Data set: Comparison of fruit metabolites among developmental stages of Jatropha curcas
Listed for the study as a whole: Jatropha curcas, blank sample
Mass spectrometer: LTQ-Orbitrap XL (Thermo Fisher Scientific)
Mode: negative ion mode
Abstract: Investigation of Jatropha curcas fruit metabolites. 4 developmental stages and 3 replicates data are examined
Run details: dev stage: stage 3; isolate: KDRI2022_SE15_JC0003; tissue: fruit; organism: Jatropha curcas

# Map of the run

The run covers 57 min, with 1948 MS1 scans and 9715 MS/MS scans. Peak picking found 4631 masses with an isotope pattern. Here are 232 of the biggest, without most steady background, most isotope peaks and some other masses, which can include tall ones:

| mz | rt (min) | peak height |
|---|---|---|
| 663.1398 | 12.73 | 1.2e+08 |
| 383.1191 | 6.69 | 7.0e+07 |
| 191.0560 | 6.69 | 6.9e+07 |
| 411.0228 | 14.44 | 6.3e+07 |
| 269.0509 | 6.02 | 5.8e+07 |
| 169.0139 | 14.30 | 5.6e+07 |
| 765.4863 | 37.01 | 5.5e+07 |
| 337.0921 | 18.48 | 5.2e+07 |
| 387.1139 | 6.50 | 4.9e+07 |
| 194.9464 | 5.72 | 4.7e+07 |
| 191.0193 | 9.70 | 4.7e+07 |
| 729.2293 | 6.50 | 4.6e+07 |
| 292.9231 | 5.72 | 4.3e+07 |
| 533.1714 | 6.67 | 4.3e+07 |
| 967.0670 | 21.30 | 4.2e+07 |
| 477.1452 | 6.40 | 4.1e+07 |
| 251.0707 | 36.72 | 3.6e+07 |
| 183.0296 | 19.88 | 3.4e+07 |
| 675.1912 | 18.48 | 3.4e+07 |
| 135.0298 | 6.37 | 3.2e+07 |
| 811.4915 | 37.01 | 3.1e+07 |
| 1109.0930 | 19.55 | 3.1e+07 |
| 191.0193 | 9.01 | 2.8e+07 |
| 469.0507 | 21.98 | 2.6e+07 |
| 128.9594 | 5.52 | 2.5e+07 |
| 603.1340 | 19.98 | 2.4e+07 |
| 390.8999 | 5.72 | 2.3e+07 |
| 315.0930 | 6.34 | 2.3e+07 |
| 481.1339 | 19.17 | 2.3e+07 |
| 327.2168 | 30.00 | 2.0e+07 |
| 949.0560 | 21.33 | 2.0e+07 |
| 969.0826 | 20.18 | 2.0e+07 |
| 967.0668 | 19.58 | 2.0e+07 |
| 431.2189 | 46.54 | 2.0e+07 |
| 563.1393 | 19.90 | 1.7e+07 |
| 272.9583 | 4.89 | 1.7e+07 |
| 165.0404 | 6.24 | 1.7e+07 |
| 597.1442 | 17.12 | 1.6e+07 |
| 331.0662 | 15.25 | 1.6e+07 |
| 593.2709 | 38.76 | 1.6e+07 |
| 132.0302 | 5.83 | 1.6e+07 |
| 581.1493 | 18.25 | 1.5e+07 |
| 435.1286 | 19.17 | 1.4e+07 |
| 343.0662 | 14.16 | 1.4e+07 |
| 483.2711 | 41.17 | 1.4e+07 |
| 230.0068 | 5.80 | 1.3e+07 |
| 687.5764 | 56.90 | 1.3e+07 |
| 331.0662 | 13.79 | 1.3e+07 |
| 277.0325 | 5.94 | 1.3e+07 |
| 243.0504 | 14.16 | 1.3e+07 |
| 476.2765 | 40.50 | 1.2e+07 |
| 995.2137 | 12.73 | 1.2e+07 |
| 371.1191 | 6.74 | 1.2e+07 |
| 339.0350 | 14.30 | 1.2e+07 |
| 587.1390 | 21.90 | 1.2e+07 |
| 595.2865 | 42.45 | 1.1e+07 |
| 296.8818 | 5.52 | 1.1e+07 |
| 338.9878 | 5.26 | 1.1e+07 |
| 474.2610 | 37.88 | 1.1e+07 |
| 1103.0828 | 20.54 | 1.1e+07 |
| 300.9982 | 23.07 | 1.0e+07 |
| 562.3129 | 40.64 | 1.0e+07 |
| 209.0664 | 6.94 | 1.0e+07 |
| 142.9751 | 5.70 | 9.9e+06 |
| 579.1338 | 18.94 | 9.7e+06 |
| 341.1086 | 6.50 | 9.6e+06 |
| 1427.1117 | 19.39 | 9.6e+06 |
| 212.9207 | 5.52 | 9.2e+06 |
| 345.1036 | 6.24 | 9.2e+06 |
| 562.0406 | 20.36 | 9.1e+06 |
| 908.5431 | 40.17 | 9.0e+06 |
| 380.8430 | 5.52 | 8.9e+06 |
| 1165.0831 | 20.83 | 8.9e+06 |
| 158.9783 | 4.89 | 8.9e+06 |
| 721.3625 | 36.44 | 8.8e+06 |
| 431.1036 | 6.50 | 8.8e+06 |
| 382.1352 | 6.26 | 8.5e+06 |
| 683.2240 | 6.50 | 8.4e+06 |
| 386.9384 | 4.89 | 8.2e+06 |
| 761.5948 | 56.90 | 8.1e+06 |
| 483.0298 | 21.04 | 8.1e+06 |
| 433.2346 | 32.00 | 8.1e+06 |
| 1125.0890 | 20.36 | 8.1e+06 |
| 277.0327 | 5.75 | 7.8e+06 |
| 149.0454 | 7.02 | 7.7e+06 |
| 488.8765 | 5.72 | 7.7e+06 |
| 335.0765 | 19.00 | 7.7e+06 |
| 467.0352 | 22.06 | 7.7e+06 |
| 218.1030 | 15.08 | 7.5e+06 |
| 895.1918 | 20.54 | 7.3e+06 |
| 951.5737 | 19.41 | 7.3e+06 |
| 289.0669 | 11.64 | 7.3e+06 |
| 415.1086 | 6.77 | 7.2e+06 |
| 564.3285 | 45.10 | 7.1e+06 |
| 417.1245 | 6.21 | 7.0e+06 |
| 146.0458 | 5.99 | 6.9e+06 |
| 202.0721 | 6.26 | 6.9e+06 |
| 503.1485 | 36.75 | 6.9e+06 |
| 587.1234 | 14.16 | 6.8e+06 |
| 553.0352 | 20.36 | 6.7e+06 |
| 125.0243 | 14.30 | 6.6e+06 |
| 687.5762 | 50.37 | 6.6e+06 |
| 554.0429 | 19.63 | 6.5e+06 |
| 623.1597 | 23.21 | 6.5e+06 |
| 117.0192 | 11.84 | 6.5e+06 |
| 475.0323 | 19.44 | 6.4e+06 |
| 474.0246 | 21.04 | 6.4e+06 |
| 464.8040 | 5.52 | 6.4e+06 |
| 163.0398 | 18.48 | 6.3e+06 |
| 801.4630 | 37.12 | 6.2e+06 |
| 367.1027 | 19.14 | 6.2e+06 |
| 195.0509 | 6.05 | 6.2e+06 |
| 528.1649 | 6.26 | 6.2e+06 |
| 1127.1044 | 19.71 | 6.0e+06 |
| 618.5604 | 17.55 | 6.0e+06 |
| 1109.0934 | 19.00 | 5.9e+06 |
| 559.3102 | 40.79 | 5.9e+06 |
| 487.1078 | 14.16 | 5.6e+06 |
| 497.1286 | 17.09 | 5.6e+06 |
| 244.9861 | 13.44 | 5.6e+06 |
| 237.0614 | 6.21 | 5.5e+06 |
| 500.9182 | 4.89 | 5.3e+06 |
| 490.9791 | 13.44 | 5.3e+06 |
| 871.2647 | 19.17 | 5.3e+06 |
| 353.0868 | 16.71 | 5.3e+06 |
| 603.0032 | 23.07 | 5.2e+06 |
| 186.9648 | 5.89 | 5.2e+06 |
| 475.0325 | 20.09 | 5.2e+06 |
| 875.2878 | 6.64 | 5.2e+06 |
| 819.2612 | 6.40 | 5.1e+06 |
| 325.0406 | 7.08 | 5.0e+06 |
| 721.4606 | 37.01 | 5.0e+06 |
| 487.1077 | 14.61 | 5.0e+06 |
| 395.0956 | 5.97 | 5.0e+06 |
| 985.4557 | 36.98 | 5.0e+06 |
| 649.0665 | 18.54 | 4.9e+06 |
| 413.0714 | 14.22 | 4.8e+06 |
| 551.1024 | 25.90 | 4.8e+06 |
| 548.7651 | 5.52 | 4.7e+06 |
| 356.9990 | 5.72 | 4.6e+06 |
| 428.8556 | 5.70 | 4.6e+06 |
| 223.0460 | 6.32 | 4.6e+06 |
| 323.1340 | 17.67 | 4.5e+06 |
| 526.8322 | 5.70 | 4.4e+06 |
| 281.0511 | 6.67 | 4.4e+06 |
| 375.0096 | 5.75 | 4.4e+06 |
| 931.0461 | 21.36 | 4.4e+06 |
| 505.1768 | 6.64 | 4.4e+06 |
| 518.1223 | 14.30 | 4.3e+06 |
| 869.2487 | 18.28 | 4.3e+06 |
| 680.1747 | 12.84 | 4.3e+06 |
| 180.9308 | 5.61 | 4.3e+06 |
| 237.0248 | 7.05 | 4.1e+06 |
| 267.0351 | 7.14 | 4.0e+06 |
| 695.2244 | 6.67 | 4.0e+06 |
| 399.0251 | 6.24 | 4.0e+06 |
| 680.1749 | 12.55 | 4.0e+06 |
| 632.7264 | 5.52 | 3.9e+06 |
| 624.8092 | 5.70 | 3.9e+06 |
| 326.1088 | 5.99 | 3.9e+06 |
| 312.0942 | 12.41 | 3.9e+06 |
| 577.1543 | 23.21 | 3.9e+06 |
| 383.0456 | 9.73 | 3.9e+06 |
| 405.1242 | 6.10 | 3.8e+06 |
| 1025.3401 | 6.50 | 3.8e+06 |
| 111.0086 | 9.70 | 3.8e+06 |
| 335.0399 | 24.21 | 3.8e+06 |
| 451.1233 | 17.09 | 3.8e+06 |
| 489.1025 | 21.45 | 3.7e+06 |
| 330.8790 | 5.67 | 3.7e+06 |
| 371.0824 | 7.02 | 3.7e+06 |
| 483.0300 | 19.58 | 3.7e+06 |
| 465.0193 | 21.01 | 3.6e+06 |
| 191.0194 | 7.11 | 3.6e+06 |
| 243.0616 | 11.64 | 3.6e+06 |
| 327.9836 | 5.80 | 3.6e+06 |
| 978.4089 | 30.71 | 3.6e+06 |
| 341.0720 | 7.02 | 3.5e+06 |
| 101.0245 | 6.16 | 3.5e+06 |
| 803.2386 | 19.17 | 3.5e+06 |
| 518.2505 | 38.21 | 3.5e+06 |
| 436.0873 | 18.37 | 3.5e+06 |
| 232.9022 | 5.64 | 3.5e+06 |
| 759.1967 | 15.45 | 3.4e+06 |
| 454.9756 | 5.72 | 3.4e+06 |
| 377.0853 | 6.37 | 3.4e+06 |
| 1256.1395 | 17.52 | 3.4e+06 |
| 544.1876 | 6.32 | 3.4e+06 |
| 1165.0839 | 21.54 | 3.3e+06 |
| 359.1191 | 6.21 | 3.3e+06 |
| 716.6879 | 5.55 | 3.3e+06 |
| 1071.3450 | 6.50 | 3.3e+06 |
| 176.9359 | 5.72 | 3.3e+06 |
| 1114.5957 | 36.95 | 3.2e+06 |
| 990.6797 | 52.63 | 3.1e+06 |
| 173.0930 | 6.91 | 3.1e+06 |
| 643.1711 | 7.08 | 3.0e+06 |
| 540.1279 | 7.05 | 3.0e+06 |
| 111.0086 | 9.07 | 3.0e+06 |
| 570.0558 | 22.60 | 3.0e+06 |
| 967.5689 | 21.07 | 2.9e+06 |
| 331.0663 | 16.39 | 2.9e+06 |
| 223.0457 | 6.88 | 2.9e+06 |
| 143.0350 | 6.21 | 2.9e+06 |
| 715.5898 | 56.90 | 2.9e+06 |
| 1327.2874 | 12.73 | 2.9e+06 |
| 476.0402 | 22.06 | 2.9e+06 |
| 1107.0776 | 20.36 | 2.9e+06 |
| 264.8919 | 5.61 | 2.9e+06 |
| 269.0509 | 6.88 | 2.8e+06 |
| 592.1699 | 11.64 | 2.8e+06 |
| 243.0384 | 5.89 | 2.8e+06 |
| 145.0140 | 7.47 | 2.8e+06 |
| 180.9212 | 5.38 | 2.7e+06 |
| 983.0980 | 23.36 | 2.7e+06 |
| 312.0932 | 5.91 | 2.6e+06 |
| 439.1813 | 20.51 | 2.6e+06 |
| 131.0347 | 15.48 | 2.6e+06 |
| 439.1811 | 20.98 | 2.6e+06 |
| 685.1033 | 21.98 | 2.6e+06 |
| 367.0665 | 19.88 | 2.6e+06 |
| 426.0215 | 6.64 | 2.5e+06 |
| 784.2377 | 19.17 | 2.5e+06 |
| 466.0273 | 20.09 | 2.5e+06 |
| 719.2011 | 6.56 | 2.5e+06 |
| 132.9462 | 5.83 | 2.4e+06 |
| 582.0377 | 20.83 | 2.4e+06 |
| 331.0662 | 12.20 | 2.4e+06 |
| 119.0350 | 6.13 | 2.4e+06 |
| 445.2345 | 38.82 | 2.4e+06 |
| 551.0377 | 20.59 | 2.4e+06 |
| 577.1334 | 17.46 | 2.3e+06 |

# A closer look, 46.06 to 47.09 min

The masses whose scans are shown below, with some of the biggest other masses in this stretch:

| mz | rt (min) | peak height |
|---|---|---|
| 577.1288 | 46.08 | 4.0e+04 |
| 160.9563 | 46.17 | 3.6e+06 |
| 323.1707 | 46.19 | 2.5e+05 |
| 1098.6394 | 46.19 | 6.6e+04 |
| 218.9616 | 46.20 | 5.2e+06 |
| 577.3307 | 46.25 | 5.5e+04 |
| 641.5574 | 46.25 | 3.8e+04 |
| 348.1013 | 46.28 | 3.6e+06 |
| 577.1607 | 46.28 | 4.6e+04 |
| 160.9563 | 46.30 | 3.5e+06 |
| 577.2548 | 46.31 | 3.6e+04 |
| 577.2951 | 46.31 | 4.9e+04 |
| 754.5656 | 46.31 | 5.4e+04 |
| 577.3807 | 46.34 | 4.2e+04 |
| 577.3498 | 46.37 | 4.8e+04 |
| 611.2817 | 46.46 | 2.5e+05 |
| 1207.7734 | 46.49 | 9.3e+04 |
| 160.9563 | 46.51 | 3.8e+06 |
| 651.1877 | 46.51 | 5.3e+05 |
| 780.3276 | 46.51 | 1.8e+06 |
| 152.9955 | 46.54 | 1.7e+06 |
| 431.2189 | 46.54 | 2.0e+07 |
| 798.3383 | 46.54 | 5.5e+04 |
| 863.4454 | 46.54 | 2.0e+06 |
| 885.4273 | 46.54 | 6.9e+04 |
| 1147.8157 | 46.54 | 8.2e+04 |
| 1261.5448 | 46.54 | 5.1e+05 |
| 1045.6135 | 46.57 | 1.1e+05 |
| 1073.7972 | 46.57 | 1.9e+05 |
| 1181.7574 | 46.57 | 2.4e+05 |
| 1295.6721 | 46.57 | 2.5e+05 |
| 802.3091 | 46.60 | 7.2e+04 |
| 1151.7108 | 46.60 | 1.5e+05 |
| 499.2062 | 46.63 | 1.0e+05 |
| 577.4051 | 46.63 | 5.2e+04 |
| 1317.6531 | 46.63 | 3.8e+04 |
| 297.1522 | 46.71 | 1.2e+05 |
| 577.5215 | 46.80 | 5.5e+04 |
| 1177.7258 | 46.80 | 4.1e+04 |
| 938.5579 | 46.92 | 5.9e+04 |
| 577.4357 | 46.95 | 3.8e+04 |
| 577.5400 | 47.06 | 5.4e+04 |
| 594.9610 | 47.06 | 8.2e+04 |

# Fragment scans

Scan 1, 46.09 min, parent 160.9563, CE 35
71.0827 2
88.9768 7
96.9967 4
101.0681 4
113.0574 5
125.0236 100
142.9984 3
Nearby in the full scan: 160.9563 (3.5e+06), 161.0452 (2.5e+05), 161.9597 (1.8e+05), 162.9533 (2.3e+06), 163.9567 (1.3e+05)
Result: Ion formula probably C6H3Cl2O-. A better scan would help confirm this. Some main peaks are unassigned, so the spectrum may be mixed.

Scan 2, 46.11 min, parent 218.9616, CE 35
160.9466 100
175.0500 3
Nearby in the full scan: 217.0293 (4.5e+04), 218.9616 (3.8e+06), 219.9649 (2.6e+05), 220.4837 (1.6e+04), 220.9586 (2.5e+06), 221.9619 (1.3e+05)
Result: Ion formula C8H5Cl2O3-; adduct and structure open. A better scan would help confirm this. Some main peaks are unassigned, so the spectrum may be mixed.

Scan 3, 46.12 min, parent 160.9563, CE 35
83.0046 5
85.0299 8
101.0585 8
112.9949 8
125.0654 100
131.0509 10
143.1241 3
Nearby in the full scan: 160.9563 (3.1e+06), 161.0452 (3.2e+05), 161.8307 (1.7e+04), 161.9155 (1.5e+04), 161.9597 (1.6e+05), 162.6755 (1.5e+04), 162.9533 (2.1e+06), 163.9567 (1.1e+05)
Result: Ion formula probably C6H3Cl2O-. A better scan would help confirm this. Some main peaks are unassigned, so the spectrum may be mixed.

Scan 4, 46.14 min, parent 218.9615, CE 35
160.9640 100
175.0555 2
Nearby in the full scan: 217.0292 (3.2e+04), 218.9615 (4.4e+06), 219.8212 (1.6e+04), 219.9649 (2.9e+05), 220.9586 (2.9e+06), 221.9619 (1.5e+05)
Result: Ion formula probably C8H5Cl2O3-. Some main peaks are unassigned, so the spectrum may be mixed.

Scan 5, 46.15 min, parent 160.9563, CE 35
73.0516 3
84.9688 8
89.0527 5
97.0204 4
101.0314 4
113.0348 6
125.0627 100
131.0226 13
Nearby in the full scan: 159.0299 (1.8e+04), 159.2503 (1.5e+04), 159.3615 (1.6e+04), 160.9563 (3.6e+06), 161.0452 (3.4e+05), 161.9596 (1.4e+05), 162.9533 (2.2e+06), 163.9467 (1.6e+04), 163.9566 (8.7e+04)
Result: Ion formula probably C6H3Cl2O-. A better scan would help confirm this. Some main peaks are unassigned, so the spectrum may be mixed.

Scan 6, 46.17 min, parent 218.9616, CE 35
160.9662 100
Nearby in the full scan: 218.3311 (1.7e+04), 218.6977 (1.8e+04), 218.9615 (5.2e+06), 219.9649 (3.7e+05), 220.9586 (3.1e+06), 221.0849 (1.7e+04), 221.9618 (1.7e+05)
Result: Ion formula C8H5Cl2O3-; adduct and structure open. A better scan would help confirm this. Some main peaks are unassigned, so the spectrum may be mixed.

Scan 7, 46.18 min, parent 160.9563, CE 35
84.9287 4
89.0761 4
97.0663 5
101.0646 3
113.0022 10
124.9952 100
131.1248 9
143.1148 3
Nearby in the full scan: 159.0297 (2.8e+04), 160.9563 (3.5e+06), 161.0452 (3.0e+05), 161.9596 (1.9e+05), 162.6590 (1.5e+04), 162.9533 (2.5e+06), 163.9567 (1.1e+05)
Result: Ion formula probably C6H3Cl2O-. A better scan would help confirm this. Some main peaks are unassigned, so the spectrum may be mixed.

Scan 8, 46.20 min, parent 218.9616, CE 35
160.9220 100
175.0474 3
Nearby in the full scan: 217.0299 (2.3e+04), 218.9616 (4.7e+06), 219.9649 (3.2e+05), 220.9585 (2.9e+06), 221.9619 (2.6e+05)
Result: Ion formula probably C8H5Cl2O3-. A better scan would help confirm this. Some main peaks are unassigned, so the spectrum may be mixed.

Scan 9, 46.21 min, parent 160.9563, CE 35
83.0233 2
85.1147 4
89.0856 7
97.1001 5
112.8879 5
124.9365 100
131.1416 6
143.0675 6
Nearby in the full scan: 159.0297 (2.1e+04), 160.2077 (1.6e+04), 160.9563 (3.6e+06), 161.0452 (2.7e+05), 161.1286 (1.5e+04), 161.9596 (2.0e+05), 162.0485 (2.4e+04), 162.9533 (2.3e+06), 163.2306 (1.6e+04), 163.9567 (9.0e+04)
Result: Ion formula probably C6H3Cl2O-. A better scan would help confirm this.

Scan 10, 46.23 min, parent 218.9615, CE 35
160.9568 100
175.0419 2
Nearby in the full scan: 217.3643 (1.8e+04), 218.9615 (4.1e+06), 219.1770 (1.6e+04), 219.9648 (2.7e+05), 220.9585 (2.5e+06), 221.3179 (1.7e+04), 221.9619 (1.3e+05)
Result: [M-H]- of C8H6Cl2O3; a weak lead is 2,4-Dichlorophenoxyacetic acid, O=C(O)COc1ccc(Cl)cc1Cl or something close to it. Class: Benzene and substituted derivatives.
Possible structures for C8H6Cl2O3 [M-H]- (probability):
- 0.32 2,4-Dichlorophenoxyacetic acid, O=C(O)COc1ccc(Cl)cc1Cl
- 0.68 none of these
Peaks:
- 160.9568 C6H3Cl2O- loss of C2H2O2

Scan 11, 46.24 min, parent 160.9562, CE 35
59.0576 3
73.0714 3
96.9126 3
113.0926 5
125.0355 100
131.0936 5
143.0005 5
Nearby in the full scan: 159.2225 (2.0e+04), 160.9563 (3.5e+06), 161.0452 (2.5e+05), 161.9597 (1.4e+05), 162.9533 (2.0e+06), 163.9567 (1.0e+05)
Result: Ion formula probably C6H3Cl2O-. A better scan would help confirm this. Some main peaks are unassigned, so the spectrum may be mixed.

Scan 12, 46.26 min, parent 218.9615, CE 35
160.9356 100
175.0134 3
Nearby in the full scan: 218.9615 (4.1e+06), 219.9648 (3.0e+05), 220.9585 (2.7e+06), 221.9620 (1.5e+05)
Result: Ion formula probably C8H5Cl2O3-. Some main peaks are unassigned, so the spectrum may be mixed.

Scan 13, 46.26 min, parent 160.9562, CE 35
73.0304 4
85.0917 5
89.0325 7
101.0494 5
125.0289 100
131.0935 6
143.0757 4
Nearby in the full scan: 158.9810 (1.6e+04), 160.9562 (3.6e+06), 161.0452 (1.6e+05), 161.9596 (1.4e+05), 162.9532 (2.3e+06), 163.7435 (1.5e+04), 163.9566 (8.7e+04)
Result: Ion formula probably C6H3Cl2O-. A better scan would help confirm this. Some main peaks are unassigned, so the spectrum may be mixed.

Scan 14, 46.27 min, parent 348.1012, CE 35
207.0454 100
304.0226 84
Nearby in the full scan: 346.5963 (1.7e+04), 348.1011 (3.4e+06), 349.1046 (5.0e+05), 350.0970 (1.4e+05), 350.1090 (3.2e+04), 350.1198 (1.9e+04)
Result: [M-H]- of C16H19N3O4S; a weak lead is Ampicillin, CC1(C)SC2C(NC(=O)C(N)c3ccccc3)C(=O)N2C1C(=O)O or something close to it. A better scan would help confirm this.

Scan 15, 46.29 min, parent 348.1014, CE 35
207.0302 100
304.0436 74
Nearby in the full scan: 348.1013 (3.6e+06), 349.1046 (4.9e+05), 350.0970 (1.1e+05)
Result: [M-H]- of C16H19N3O4S; a weak lead is Ampicillin, CC1(C)SC2C(NC(=O)C(N)c3ccccc3)C(=O)N2C1C(=O)O or something close to it. A better scan would help confirm this.

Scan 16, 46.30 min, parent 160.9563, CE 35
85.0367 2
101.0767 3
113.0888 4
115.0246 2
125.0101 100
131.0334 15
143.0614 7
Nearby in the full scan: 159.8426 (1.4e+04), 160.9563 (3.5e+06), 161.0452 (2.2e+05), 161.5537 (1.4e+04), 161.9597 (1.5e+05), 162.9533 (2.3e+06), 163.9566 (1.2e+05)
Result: Ion formula probably C6H3Cl2O-. A better scan would help confirm this. Some main peaks are unassigned, so the spectrum may be mixed.

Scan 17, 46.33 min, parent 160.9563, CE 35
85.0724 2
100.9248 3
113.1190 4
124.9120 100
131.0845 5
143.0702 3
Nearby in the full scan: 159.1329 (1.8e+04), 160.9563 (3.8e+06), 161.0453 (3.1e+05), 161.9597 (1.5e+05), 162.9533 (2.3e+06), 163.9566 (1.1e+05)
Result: Ion formula probably C6H3Cl2O-. A better scan would help confirm this. Some main peaks are unassigned, so the spectrum may be mixed.

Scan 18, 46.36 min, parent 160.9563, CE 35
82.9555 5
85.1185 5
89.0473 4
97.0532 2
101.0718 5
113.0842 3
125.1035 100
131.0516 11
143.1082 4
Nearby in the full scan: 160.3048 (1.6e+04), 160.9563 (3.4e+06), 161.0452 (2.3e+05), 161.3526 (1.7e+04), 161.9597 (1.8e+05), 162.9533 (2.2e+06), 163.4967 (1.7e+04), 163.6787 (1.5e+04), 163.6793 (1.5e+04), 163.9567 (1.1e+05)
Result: Ion formula probably C6H3Cl2O-. A better scan would help confirm this. Some main peaks are unassigned, so the spectrum may be mixed.

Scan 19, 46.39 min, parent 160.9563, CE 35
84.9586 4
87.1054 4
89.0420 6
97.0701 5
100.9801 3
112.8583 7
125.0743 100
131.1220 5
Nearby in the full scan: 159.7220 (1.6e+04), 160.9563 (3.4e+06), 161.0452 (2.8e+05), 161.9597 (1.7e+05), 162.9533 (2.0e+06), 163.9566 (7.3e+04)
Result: Ion formula probably C6H3Cl2O-. A better scan would help confirm this. Some main peaks are unassigned, so the spectrum may be mixed.

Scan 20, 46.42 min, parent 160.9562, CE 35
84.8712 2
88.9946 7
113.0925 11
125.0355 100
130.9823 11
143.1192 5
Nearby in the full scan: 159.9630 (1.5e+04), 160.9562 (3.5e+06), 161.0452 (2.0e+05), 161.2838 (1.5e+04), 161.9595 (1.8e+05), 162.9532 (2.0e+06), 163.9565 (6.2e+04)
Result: Ion formula probably C6H3Cl2O-. A better scan would help confirm this. Some main peaks are unassigned, so the spectrum may be mixed.

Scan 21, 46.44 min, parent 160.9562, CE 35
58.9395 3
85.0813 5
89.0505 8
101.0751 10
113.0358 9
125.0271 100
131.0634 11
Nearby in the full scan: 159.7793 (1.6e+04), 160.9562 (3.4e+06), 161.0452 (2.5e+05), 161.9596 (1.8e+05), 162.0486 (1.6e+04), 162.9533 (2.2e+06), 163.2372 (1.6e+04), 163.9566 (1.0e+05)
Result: Ion formula C6H3Cl2O-; adduct and structure open. Possibly formed in the source. Some main peaks are unassigned, so the spectrum may be mixed.

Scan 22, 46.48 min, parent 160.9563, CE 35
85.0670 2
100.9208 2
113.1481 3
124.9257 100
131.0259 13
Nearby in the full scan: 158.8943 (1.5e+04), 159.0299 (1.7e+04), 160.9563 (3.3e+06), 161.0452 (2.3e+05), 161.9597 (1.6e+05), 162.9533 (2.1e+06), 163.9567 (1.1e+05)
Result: Ion formula probably C6H3Cl2O-. Possibly formed in the source. Some main peaks are unassigned, so the spectrum may be mixed.

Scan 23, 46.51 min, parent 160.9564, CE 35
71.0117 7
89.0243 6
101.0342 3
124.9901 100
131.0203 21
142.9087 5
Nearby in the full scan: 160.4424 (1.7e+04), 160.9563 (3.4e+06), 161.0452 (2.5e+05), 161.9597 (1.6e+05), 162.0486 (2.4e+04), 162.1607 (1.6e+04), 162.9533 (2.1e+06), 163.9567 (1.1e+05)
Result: Ion formula C6H3Cl2O-; adduct and structure open. Possibly formed in the source. Some main peaks are unassigned, so the spectrum may be mixed.

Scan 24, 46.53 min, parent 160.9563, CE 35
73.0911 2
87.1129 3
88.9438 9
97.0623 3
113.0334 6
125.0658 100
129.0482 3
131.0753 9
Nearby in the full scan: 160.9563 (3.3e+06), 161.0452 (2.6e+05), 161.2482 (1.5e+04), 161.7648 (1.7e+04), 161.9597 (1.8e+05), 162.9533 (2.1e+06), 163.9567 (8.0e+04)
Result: Ion formula probably C6H3Cl2O-. A better scan would help confirm this. Some main peaks are unassigned, so the spectrum may be mixed.

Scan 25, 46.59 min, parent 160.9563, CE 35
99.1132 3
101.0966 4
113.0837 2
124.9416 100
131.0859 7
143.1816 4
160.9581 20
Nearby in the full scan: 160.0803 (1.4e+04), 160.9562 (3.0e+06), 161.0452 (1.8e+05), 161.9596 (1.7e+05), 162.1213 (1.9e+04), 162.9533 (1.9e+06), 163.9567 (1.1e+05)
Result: Ion formula probably C6H3Cl2O-. A better scan would help confirm this. Some main peaks are unassigned, so the spectrum may be mixed.

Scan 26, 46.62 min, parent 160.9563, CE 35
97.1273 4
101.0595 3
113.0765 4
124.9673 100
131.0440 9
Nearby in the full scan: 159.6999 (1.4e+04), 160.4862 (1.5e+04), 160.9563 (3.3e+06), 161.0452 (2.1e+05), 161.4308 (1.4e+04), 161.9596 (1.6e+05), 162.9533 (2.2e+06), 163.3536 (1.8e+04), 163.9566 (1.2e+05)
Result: Ion formula probably C6H3Cl2O-. A better scan would help confirm this. Some main peaks are unassigned, so the spectrum may be mixed.

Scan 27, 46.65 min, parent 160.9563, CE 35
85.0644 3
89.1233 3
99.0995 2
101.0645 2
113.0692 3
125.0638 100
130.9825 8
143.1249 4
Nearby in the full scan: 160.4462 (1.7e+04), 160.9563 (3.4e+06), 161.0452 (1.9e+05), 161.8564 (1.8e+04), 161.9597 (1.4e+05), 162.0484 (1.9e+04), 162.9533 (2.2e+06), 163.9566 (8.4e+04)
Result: Ion formula probably C6H3Cl2O-. A better scan would help confirm this. Some main peaks are unassigned, so the spectrum may be mixed.

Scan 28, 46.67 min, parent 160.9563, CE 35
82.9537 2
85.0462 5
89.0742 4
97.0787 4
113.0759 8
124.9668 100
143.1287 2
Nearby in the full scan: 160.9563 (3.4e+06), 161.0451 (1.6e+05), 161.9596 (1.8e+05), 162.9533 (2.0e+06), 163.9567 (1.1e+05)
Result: Ion formula probably C6H3Cl2O-. A better scan would help confirm this. Some main peaks are unassigned, so the spectrum may be mixed.

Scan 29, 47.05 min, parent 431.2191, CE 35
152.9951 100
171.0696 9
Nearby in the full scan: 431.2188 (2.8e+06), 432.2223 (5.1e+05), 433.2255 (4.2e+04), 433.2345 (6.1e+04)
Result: Tentatively the lipid LPA 18:3 (C21H37O7P, [M-H]-). A better scan would help confirm this.
Peaks:
- 152.9951 C3H6O5P-

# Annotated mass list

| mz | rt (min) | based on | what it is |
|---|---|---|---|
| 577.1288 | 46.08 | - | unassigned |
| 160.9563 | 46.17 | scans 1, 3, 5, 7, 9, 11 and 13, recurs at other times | tentatively C6H3Cl2O- (the spectrum may be mixed) (perhaps background, or a peak's tail) |
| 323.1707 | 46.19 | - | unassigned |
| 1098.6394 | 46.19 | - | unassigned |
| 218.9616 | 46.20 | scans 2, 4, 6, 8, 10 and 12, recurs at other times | tentatively 2,4-Dichlorophenoxyacetic acid or an isomer, C8H6Cl2O3 [M-H]- (perhaps background, or a peak's tail) |
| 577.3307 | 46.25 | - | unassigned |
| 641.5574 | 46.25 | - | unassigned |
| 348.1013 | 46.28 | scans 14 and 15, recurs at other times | tentatively Ampicillin or an isomer, C16H19N3O4S [M-H]- (perhaps background, or a peak's tail) |
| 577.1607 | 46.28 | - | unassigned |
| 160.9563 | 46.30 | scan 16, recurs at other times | tentatively C6H3Cl2O- (the spectrum may be mixed) (perhaps background, or a peak's tail) |
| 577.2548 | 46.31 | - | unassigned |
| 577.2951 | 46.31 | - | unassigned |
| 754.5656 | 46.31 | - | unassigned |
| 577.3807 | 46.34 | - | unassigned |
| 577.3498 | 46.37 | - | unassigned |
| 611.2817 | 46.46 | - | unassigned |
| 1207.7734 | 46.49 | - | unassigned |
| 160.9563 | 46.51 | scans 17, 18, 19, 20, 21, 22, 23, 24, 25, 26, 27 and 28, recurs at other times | tentatively C6H3Cl2O- (the spectrum may be mixed) (perhaps background, or a peak's tail) |
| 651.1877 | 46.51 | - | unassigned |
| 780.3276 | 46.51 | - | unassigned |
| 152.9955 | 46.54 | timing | probably an in-source fragment of the molecule that gives 431.2189 (tentatively LPA 18:3) |
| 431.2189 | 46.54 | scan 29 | tentatively LPA 18:3, C21H37O7P [M-H]- |
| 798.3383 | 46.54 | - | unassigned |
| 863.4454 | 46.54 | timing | probably [2M-H]- of the molecule that gives 431.2189 (tentatively LPA 18:3) |
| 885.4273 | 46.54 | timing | probably [2M+Na-2H]- of the molecule that gives 431.2189 (tentatively LPA 18:3) |
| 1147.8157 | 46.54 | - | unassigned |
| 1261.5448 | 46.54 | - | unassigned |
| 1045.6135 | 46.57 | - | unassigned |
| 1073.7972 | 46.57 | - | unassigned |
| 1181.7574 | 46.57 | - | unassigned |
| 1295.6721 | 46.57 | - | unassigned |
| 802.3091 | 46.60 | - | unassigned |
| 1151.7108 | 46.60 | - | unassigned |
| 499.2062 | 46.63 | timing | probably [M-H+HCOONa]- of the molecule that gives 431.2189 (tentatively LPA 18:3) |
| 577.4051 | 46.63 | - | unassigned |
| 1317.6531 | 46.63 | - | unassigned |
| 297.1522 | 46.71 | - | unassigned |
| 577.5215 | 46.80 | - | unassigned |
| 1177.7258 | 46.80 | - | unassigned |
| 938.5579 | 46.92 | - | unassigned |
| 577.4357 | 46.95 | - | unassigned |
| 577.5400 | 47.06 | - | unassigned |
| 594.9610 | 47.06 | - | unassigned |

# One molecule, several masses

- At 46.54 min, 5 masses probably come from one molecule, tentatively LPA 18:3 (C21H37O7P): 431.2189 [M-H]-, 499.2062 [M-H+HCOONa]-, 863.4454 [2M-H]-, 885.4273 [2M+Na-2H]- and 152.9955 fragment.